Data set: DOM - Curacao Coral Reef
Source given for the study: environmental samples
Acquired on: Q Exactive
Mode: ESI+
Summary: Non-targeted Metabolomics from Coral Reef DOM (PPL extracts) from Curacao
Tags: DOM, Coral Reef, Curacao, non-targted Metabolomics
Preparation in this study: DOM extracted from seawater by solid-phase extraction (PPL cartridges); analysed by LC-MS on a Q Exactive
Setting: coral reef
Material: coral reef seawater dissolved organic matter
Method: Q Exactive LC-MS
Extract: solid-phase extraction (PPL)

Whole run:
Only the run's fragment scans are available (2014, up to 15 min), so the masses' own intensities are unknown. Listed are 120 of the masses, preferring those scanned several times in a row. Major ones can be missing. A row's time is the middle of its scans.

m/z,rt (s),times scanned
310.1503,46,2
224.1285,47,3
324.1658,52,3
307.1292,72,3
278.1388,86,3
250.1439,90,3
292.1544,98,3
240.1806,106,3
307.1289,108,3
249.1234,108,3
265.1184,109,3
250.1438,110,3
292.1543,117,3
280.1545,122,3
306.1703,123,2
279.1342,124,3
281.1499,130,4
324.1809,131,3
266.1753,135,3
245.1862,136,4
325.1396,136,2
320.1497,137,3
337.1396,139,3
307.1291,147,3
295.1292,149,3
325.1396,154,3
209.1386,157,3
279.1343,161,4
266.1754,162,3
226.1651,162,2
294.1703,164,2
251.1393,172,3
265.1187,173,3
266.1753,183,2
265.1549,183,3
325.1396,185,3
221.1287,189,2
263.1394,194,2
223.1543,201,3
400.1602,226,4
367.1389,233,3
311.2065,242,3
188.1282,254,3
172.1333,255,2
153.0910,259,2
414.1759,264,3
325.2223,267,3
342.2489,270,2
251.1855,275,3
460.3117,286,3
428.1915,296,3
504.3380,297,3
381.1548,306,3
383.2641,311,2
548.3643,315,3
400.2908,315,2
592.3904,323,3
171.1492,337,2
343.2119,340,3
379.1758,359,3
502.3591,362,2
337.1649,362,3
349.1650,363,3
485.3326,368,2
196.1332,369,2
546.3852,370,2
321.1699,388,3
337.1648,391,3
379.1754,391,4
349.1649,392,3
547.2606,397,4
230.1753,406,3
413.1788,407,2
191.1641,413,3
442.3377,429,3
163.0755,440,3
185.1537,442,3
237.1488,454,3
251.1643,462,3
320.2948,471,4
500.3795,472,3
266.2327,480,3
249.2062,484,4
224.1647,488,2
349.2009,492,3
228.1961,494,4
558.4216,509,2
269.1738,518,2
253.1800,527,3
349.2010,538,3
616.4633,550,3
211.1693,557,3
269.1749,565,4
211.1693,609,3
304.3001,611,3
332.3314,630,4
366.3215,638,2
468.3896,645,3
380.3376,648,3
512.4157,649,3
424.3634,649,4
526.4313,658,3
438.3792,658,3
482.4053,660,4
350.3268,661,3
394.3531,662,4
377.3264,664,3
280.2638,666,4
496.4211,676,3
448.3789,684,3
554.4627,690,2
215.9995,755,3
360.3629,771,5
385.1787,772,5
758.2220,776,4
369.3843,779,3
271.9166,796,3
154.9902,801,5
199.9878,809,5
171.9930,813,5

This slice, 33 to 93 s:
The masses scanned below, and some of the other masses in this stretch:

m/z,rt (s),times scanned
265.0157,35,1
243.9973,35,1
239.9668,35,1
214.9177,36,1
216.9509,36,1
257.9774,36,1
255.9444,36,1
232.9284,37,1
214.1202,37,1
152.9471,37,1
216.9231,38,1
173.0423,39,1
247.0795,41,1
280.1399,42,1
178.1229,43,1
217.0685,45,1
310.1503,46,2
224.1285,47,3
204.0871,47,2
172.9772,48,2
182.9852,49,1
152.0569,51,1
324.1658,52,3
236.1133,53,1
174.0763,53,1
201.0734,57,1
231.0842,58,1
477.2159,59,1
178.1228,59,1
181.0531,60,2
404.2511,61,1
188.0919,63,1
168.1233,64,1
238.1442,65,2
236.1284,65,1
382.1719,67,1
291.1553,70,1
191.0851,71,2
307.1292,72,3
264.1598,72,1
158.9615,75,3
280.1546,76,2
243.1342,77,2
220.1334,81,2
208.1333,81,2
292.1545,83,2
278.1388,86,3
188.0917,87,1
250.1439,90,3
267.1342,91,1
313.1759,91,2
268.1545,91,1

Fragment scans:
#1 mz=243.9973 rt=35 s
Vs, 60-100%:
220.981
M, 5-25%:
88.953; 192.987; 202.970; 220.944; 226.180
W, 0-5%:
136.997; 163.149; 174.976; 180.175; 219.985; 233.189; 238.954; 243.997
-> Likely inorganic or metal-containing ion. Estimated probability 0.80.

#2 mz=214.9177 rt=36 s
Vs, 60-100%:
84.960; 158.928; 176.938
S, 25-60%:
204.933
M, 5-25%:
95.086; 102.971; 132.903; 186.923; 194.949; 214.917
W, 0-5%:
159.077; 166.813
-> Likely inorganic or metal-containing ion. Estimated probability 0.80.

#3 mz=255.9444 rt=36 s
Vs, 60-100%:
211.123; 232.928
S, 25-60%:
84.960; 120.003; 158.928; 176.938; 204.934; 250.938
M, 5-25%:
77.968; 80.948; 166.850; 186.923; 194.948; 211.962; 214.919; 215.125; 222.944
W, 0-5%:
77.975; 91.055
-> Likely inorganic or metal-containing ion. Estimated probability 0.80.

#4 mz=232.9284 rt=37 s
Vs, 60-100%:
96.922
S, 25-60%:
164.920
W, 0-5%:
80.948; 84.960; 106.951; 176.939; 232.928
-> Likely inorganic or metal-containing ion. Estimated probability 0.80.

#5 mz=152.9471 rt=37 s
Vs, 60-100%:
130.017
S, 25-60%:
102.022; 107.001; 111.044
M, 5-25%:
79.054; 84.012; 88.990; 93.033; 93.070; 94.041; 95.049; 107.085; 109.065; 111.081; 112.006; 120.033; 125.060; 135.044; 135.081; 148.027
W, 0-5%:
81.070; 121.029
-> No formula scored well. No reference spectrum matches.

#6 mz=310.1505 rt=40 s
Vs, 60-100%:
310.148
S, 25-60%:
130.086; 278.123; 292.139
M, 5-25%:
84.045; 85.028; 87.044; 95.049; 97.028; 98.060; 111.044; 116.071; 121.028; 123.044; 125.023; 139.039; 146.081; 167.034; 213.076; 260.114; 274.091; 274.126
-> Likely formula C12H23NO8 ([M+H]+, ion C12H24NO8+). Estimated probability 0.95.
Peak formulas, by exact mass: 84.045 = C4H6NO+ | 85.028 = C4H5O2+ | 87.044 = C4H7O2+ | 95.049 = C6H7O+ | 97.028 = C5H5O2+ | 98.060 = C5H8NO+ | 111.044 = C6H7O2+ | 116.071 = C5H10NO2+ | 121.028 = C7H5O2+ | 123.044 = C7H7O2+ | 125.023 = C6H5O3+ | 130.086 = C6H12NO2+ | 139.039 = C7H7O3+ | 146.081 = C6H12NO3+ | 167.034 = C8H7O4+ | 213.076 = C10H13O5+ | 260.114 = C11H18NO6+ | 278.123 = C11H20NO7+ | 292.139 = C12H22NO7+ | 310.148 = C12H24NO8+ (precursor)

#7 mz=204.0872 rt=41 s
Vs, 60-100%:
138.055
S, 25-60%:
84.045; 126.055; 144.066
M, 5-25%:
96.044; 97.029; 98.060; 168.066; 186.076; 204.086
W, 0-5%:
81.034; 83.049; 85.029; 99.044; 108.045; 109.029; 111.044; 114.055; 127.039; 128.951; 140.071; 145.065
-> Putatively N-acetylglucosamine (C8H15NO6, [M+H-H2O]+): CC(O)=NC1C(O)OC(CO)C(O)C1O Could also be N-Acetyl-D-Mannosamine (CC(=O)NC(C=O)C(O)C(O)C(O)CO). Class: Organic oxygen compounds > Organooxygen compounds.
Peak formulas, by exact mass: 81.034 = C5H5O+ | 84.045 = C4H6NO+ | 96.044 = C5H6NO+ | 97.029 = C5H5O2+ | 98.060 = C5H8NO+ | 99.044 = C5H7O2+ | 108.045 = C6H6NO+ | 109.029 = C6H5O2+ | 114.055 = C5H8NO2+ | 126.055 = C6H8NO2+ | 127.039 = C6H7O3+ | 138.055 = C7H8NO2+ | 144.066 = C6H10NO3+ | 168.066 = C8H10NO3+ | 186.076 = C8H12NO4+ | 204.086 = C8H14NO5+ (precursor)

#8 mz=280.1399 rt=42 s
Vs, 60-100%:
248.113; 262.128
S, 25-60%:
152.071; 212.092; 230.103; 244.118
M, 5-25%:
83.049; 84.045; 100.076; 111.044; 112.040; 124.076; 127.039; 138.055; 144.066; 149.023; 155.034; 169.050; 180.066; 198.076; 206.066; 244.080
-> Likely formula C11H21NO7 ([M+H]+, ion C11H22NO7+). Estimated probability 0.80.
Peak formulas, by exact mass: 83.049 = C5H7O+ | 84.045 = C4H6NO+ | 100.076 = C5H10NO+ | 111.044 = C6H7O2+ | 112.040 = C5H6NO2+ | 124.076 = C7H10NO+ | 127.039 = C6H7O3+ | 138.055 = C7H8NO2+ | 144.066 = C6H10NO3+ | 149.023 = C8H5O3+ | 152.071 = C8H10NO2+ | 169.050 = C8H9O4+ | 180.066 = C9H10NO3+ | 198.076 = C9H12NO4+ | 206.066 = C7H12NO6+ | 212.092 = C10H14NO4+ | 230.103 = C10H16NO5+ | 244.118 = C11H18NO5+ | 248.113 = C10H18NO6+ | 262.128 = C11H20NO6+

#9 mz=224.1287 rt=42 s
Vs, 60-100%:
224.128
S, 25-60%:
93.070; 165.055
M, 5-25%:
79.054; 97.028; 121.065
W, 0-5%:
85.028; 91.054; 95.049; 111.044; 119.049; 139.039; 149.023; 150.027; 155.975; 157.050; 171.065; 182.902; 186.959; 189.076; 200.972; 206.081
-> The ion is C12H18NO3+. Estimated probability 0.99.
Peak formulas, by exact mass: 79.054 = C6H7+ | 85.028 = C4H5O2+ | 91.054 = C7H7+ | 93.070 = C7H9+ | 95.049 = C6H7O+ | 97.028 = C5H5O2+ | 119.049 = C8H7O+ | 121.065 = C8H9O+ | 165.055 = C9H9O3+ | 224.128 = C12H18NO3+ (precursor)

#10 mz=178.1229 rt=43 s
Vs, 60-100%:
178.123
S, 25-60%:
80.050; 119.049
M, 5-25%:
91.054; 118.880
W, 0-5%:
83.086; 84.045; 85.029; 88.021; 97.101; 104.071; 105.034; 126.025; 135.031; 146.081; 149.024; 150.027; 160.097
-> Likely formula C11H15NO ([M+H]+, ion C11H16NO+). Estimated probability 0.97.
Peak formulas, by exact mass: 80.050 = C5H6N+ | 91.054 = C7H7+ | 105.034 = C7H5O+ | 119.049 = C8H7O+ | 178.123 = C11H16NO+ (precursor)

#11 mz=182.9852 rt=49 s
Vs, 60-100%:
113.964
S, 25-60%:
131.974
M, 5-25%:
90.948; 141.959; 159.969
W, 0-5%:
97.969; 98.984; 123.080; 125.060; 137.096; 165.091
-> Likely inorganic or metal-containing ion. Estimated probability 0.80.

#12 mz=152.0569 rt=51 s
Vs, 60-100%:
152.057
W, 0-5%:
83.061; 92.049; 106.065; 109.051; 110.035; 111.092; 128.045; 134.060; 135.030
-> The ion is C5H6N5O+.

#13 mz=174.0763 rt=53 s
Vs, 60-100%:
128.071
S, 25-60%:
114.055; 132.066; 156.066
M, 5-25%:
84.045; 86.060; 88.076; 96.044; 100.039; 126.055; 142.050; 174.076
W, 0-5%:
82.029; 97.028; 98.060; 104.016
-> Likely formula C7H11NO4 ([M+H]+, ion C7H12NO4+). Estimated probability 1.00. Likely class: Carboxylic acids and derivatives.
Peak formulas, by exact mass: 84.045 = C4H6NO+ | 86.060 = C4H8NO+ | 88.076 = C4H10NO+ | 96.044 = C5H6NO+ | 97.028 = C5H5O2+ | 98.060 = C5H8NO+ | 100.039 = C4H6NO2+ | 114.055 = C5H8NO2+ | 126.055 = C6H8NO2+ | 128.071 = C6H10NO2+ | 132.066 = C5H10NO3+ | 142.050 = C6H8NO3+ | 156.066 = C7H10NO3+ | 174.076 = C7H12NO4+ (precursor)

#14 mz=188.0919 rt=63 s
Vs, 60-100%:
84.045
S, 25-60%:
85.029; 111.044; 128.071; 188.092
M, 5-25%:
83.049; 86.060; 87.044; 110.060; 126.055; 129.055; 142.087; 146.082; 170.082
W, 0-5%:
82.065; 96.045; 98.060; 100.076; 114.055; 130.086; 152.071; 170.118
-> The ion is C8H14NO4+. Estimated probability 1.00. Likely class: Organooxygen compounds.
Peak formulas, by exact mass: 82.065 = C5H8N+ | 83.049 = C5H7O+ | 84.045 = C4H6NO+ | 85.029 = C4H5O2+ | 86.060 = C4H8NO+ | 87.044 = C4H7O2+ | 100.076 = C5H10NO+ | 110.060 = C6H8NO+ | 111.044 = C6H7O2+ | 114.055 = C5H8NO2+ | 126.055 = C6H8NO2+ | 128.071 = C6H10NO2+ | 129.055 = C6H9O3+ | 142.087 = C7H12NO2+ | 146.082 = C6H12NO3+ | 152.071 = C8H10NO2+ | 170.082 = C8H12NO3+ | 188.092 = C8H14NO4+ (precursor)

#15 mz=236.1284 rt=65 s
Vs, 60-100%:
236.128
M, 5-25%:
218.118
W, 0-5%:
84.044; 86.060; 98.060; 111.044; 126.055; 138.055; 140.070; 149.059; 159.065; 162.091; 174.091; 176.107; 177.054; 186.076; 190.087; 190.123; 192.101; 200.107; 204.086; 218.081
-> Likely formula C13H17NO3 ([M+H]+, ion C13H18NO3+). Estimated probability 0.71.
Peak formulas, by exact mass: 84.044 = C4H6NO+ | 86.060 = C4H8NO+ | 98.060 = C5H8NO+ | 111.044 = C6H7O2+ | 126.055 = C6H8NO2+ | 138.055 = C7H8NO2+ | 140.070 = C7H10NO2+ | 149.059 = C9H9O2+ | 162.091 = C10H12NO+ | 174.091 = C11H12NO+ | 176.107 = C11H14NO+ | 177.054 = C10H9O3+ | 190.123 = C12H16NO+ | 192.101 = C11H14NO2+ | 200.107 = C13H14NO+ | 218.118 = C13H16NO2+ | 236.128 = C13H18NO3+ (precursor)
Structure candidates for C13H17NO3 [M+H]+, most likely first: Virosine B, O=C1C=C2CC3C(O)CC2(O1)C1CCCCN31, p=6% | O=C1C=C2CC(O)C3CC2(O1)C1CCCCN31, p=4% | 6-(1,2-dihydroxypropyl)-1-methyl-3,4-dihydroquinolin-2-one, CC(O)C(O)c1ccc2c(c1)CCC(=O)N2C, p=3% | something else, p=87%

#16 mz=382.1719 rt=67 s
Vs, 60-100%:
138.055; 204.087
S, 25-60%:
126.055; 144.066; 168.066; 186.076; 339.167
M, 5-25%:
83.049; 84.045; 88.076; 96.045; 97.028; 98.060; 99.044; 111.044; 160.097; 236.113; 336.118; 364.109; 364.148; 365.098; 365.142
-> Likely formula C15H27NO10 ([M+H]+, ion C15H28NO10+). Estimated probability 0.95. Likely class: Organooxygen compounds.
Peak formulas, by exact mass: 83.049 = C5H7O+ | 84.045 = C4H6NO+ | 88.076 = C4H10NO+ | 96.045 = C5H6NO+ | 97.028 = C5H5O2+ | 98.060 = C5H8NO+ | 99.044 = C5H7O2+ | 111.044 = C6H7O2+ | 126.055 = C6H8NO2+ | 138.055 = C7H8NO2+ | 144.066 = C6H10NO3+ | 160.097 = C7H14NO3+ | 168.066 = C8H10NO3+ | 186.076 = C8H12NO4+ | 204.087 = C8H14NO5+ | 236.113 = C9H18NO6+

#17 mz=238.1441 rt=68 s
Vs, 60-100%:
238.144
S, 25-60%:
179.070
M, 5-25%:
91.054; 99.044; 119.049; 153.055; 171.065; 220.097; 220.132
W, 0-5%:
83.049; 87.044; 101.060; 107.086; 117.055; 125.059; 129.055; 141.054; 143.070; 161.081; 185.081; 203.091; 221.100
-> The ion is C13H20NO3+. Estimated probability 1.00.
Peak formulas, by exact mass: 83.049 = C5H7O+ | 87.044 = C4H7O2+ | 91.054 = C7H7+ | 99.044 = C5H7O2+ | 101.060 = C5H9O2+ | 107.086 = C8H11+ | 117.055 = C5H9O3+ | 119.049 = C8H7O+ | 125.059 = C7H9O2+ | 129.055 = C6H9O3+ | 141.054 = C7H9O3+ | 143.070 = C7H11O3+ | 153.055 = C8H9O3+ | 179.070 = C10H11O3+ | 238.144 = C13H20NO3+ (precursor)

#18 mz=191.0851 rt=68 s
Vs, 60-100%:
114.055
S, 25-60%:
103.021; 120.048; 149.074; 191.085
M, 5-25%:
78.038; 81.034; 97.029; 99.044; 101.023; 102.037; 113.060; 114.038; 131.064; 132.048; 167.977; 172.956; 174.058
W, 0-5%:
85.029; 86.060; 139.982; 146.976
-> Likely formula C7H14N2O2S ([M+H]+, ion C7H15N2O2S+). Estimated probability 0.88. Likely class: Carboxylic acids and derivatives.
Peak formulas, by exact mass: 78.038 = C2H8NS+ | 81.034 = C5H5O+ | 85.029 = C4H5O2+ | 97.029 = C5H5O2+ | 99.044 = C5H7O2+ | 102.037 = C4H8NS+ | 103.021 = C4H7OS+ | 113.060 = C6H9O2+ | 114.038 = C5H8NS+ | 114.055 = C5H8NO2+ | 120.048 = C4H10NOS+ | 131.064 = C5H11N2S+ | 132.048 = C5H10NOS+ | 149.074 = C5H13N2OS+ | 174.058 = C7H12NO2S+ | 191.085 = C7H15N2O2S+ (precursor)
Structure candidates for C7H14N2O2S [M+H]+, most likely first: S-[2-(3-aminopropanoylamino)ethyl] ethanethioate, CC(=O)SCCNC(=O)CCN, p=38% | CC(=O)NCCC(=O)SCCN (in silico), p=4% | something else, p=58%

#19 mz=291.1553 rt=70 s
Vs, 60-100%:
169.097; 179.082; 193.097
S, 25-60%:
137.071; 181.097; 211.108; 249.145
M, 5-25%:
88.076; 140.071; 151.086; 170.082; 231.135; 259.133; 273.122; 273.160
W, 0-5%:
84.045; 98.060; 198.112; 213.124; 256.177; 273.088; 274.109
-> Likely formula C12H22N2O6 ([M+H]+, ion C12H23N2O6+). Estimated probability 0.95.
Peak formulas, by exact mass: 88.076 = C4H10NO+ | 137.071 = C7H9N2O+ | 140.071 = C7H10NO2+ | 151.086 = C8H11N2O+ | 169.097 = C8H13N2O2+ | 170.082 = C8H12NO3+ | 179.082 = C9H11N2O2+ | 181.097 = C9H13N2O2+ | 193.097 = C10H13N2O2+ | 211.108 = C10H15N2O3+ | 249.145 = C10H21N2O5+

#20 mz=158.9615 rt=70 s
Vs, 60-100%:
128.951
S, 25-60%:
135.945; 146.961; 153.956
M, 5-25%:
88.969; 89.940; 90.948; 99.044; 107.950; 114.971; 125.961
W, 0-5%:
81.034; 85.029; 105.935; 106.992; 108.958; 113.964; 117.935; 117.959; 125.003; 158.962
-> Likely salt cluster ion. Estimated probability 0.80.

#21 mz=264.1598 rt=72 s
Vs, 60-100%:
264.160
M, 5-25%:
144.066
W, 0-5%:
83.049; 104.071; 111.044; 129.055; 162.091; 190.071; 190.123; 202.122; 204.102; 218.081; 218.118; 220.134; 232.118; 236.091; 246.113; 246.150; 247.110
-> The ion is C15H22NO3+. Estimated probability 0.94.
Peak formulas, by exact mass: 83.049 = C5H7O+ | 104.071 = C4H10NO2+ | 111.044 = C6H7O2+ | 129.055 = C6H9O3+ | 144.066 = C6H10NO3+ | 162.091 = C10H12NO+ | 190.123 = C12H16NO+ | 202.122 = C13H16NO+ | 204.102 = C12H14NO2+ | 218.118 = C13H16NO2+ | 220.134 = C13H18NO2+ | 264.160 = C15H22NO3+ (precursor)

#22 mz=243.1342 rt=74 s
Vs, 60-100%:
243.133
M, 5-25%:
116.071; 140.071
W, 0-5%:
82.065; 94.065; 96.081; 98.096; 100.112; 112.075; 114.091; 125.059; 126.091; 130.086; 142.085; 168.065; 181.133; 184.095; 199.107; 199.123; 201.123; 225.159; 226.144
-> The ion is C11H19N2O4+. Estimated probability 1.00.
Peak formulas, by exact mass: 82.065 = C5H8N+ | 94.065 = C6H8N+ | 96.081 = C6H10N+ | 98.096 = C6H12N+ | 100.112 = C6H14N+ | 112.075 = C6H10NO+ | 114.091 = C6H12NO+ | 116.071 = C5H10NO2+ | 125.059 = C7H9O2+ | 126.091 = C7H12NO+ | 130.086 = C6H12NO2+ | 140.071 = C7H10NO2+ | 142.085 = C7H12NO2+ | 168.065 = C8H10NO3+ | 199.107 = C9H15N2O3+ | 201.123 = C9H17N2O3+ | 243.133 = C11H19N2O4+ (precursor)

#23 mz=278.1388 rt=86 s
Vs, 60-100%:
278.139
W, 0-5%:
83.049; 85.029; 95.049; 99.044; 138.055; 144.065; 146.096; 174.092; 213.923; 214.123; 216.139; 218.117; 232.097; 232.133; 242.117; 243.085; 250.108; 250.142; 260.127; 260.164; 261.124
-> The ion is C15H20NO4+. Estimated probability 0.99.
Peak formulas, by exact mass: 83.049 = C5H7O+ | 85.029 = C4H5O2+ | 95.049 = C6H7O+ | 99.044 = C5H7O2+ | 138.055 = C7H8NO2+ | 144.065 = C6H10NO3+ | 146.096 = C10H12N+ | 174.092 = C11H12NO+ | 214.123 = C14H16NO+ | 216.139 = C14H18NO+ | 218.117 = C13H16NO2+ | 232.097 = C13H14NO3+ | 232.133 = C14H18NO2+ | 242.117 = C15H16NO2+ | 250.108 = C13H16NO4+ | 260.127 = C15H18NO3+ | 278.139 = C15H20NO4+ (precursor)

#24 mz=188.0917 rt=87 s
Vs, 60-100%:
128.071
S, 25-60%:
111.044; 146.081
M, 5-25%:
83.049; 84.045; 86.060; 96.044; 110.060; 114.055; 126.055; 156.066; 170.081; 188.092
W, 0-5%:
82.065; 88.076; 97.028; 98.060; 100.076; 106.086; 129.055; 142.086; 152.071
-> The ion is C8H14NO4+. Estimated probability 1.00. Likely class: Organooxygen compounds.
Peak formulas, by exact mass: 82.065 = C5H8N+ | 83.049 = C5H7O+ | 84.045 = C4H6NO+ | 86.060 = C4H8NO+ | 96.044 = C5H6NO+ | 98.060 = C5H8NO+ | 106.086 = C4H12NO2+ | 110.060 = C6H8NO+ | 111.044 = C6H7O2+ | 114.055 = C5H8NO2+ | 126.055 = C6H8NO2+ | 128.071 = C6H10NO2+ | 146.081 = C6H12NO3+ | 156.066 = C7H10NO3+ | 170.081 = C8H12NO3+ | 188.092 = C8H14NO4+ (precursor)

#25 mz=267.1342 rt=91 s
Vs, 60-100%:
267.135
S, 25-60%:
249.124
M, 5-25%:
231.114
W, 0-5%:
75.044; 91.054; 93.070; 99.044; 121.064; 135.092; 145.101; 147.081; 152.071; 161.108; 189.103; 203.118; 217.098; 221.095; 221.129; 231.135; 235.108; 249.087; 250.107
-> Likely formula C13H18N2O4 ([M+H]+, ion C13H19N2O4+). Estimated probability 0.83.
Peak formulas, by exact mass: 75.044 = C3H7O2+ | 91.054 = C7H7+ | 93.070 = C7H9+ | 99.044 = C5H7O2+ | 121.064 = C8H9O+ | 135.092 = C8H11N2+ | 145.101 = C11H13+ | 147.081 = C10H11O+ | 152.071 = C8H10NO2+ | 161.108 = C10H13N2+ | 189.103 = C11H13N2O+ | 203.118 = C12H15N2O+ | 235.108 = C12H15N2O3+ | 249.124 = C13H17N2O3+ | 250.107 = C13H16NO4+ | 267.135 = C13H19N2O4+ (precursor)

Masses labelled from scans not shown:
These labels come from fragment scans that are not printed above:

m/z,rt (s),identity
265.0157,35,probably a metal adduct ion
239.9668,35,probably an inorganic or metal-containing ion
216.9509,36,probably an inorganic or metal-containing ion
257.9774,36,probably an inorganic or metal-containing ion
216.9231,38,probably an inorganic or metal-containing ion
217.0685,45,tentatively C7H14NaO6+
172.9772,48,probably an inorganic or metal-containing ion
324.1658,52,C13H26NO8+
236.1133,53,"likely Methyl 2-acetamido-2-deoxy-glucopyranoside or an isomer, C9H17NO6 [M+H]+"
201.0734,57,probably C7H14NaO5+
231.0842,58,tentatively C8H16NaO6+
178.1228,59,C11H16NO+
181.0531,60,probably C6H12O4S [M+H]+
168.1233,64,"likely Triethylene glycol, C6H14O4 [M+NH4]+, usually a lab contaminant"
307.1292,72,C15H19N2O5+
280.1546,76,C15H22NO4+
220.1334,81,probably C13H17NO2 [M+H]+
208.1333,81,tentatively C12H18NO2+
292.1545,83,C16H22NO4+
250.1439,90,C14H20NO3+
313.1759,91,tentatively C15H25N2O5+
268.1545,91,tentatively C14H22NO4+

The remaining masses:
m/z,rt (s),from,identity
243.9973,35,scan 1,probably an inorganic or metal-containing ion
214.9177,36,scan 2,probably an inorganic or metal-containing ion
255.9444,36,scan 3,probably an inorganic or metal-containing ion
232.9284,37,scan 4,probably an inorganic or metal-containing ion
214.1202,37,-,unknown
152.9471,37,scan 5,unknown
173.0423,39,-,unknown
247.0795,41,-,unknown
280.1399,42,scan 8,probably C11H21NO7 [M+H]+
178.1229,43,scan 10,probably C11H15NO [M+H]+
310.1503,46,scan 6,probably C12H23NO8 [M+H]+
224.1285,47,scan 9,C12H18NO3+
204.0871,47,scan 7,"putatively N-acetylglucosamine or an isomer, C8H15NO6 [M+H-H2O]+"
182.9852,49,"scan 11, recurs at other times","probably an inorganic or metal-containing ion (perhaps background, or a peak's tail)"
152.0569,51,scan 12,probably C5H6N5O+
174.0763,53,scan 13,probably C7H11NO4 [M+H]+
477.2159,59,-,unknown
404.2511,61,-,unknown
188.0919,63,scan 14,C8H14NO4+
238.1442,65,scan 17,C13H20NO3+
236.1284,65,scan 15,probably C13H17NO3 [M+H]+
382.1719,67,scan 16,probably C15H27NO10 [M+H]+
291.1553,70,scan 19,probably C12H22N2O6 [M+H]+
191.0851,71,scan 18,probably C7H14N2O2S [M+H]+
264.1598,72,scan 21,C15H22NO3+
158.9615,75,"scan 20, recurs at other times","probably a salt cluster ion (perhaps background, or a peak's tail)"
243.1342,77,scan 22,C11H19N2O4+
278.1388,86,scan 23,C15H20NO4+
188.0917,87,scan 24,C8H14NO4+
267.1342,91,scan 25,probably C13H18N2O4 [M+H]+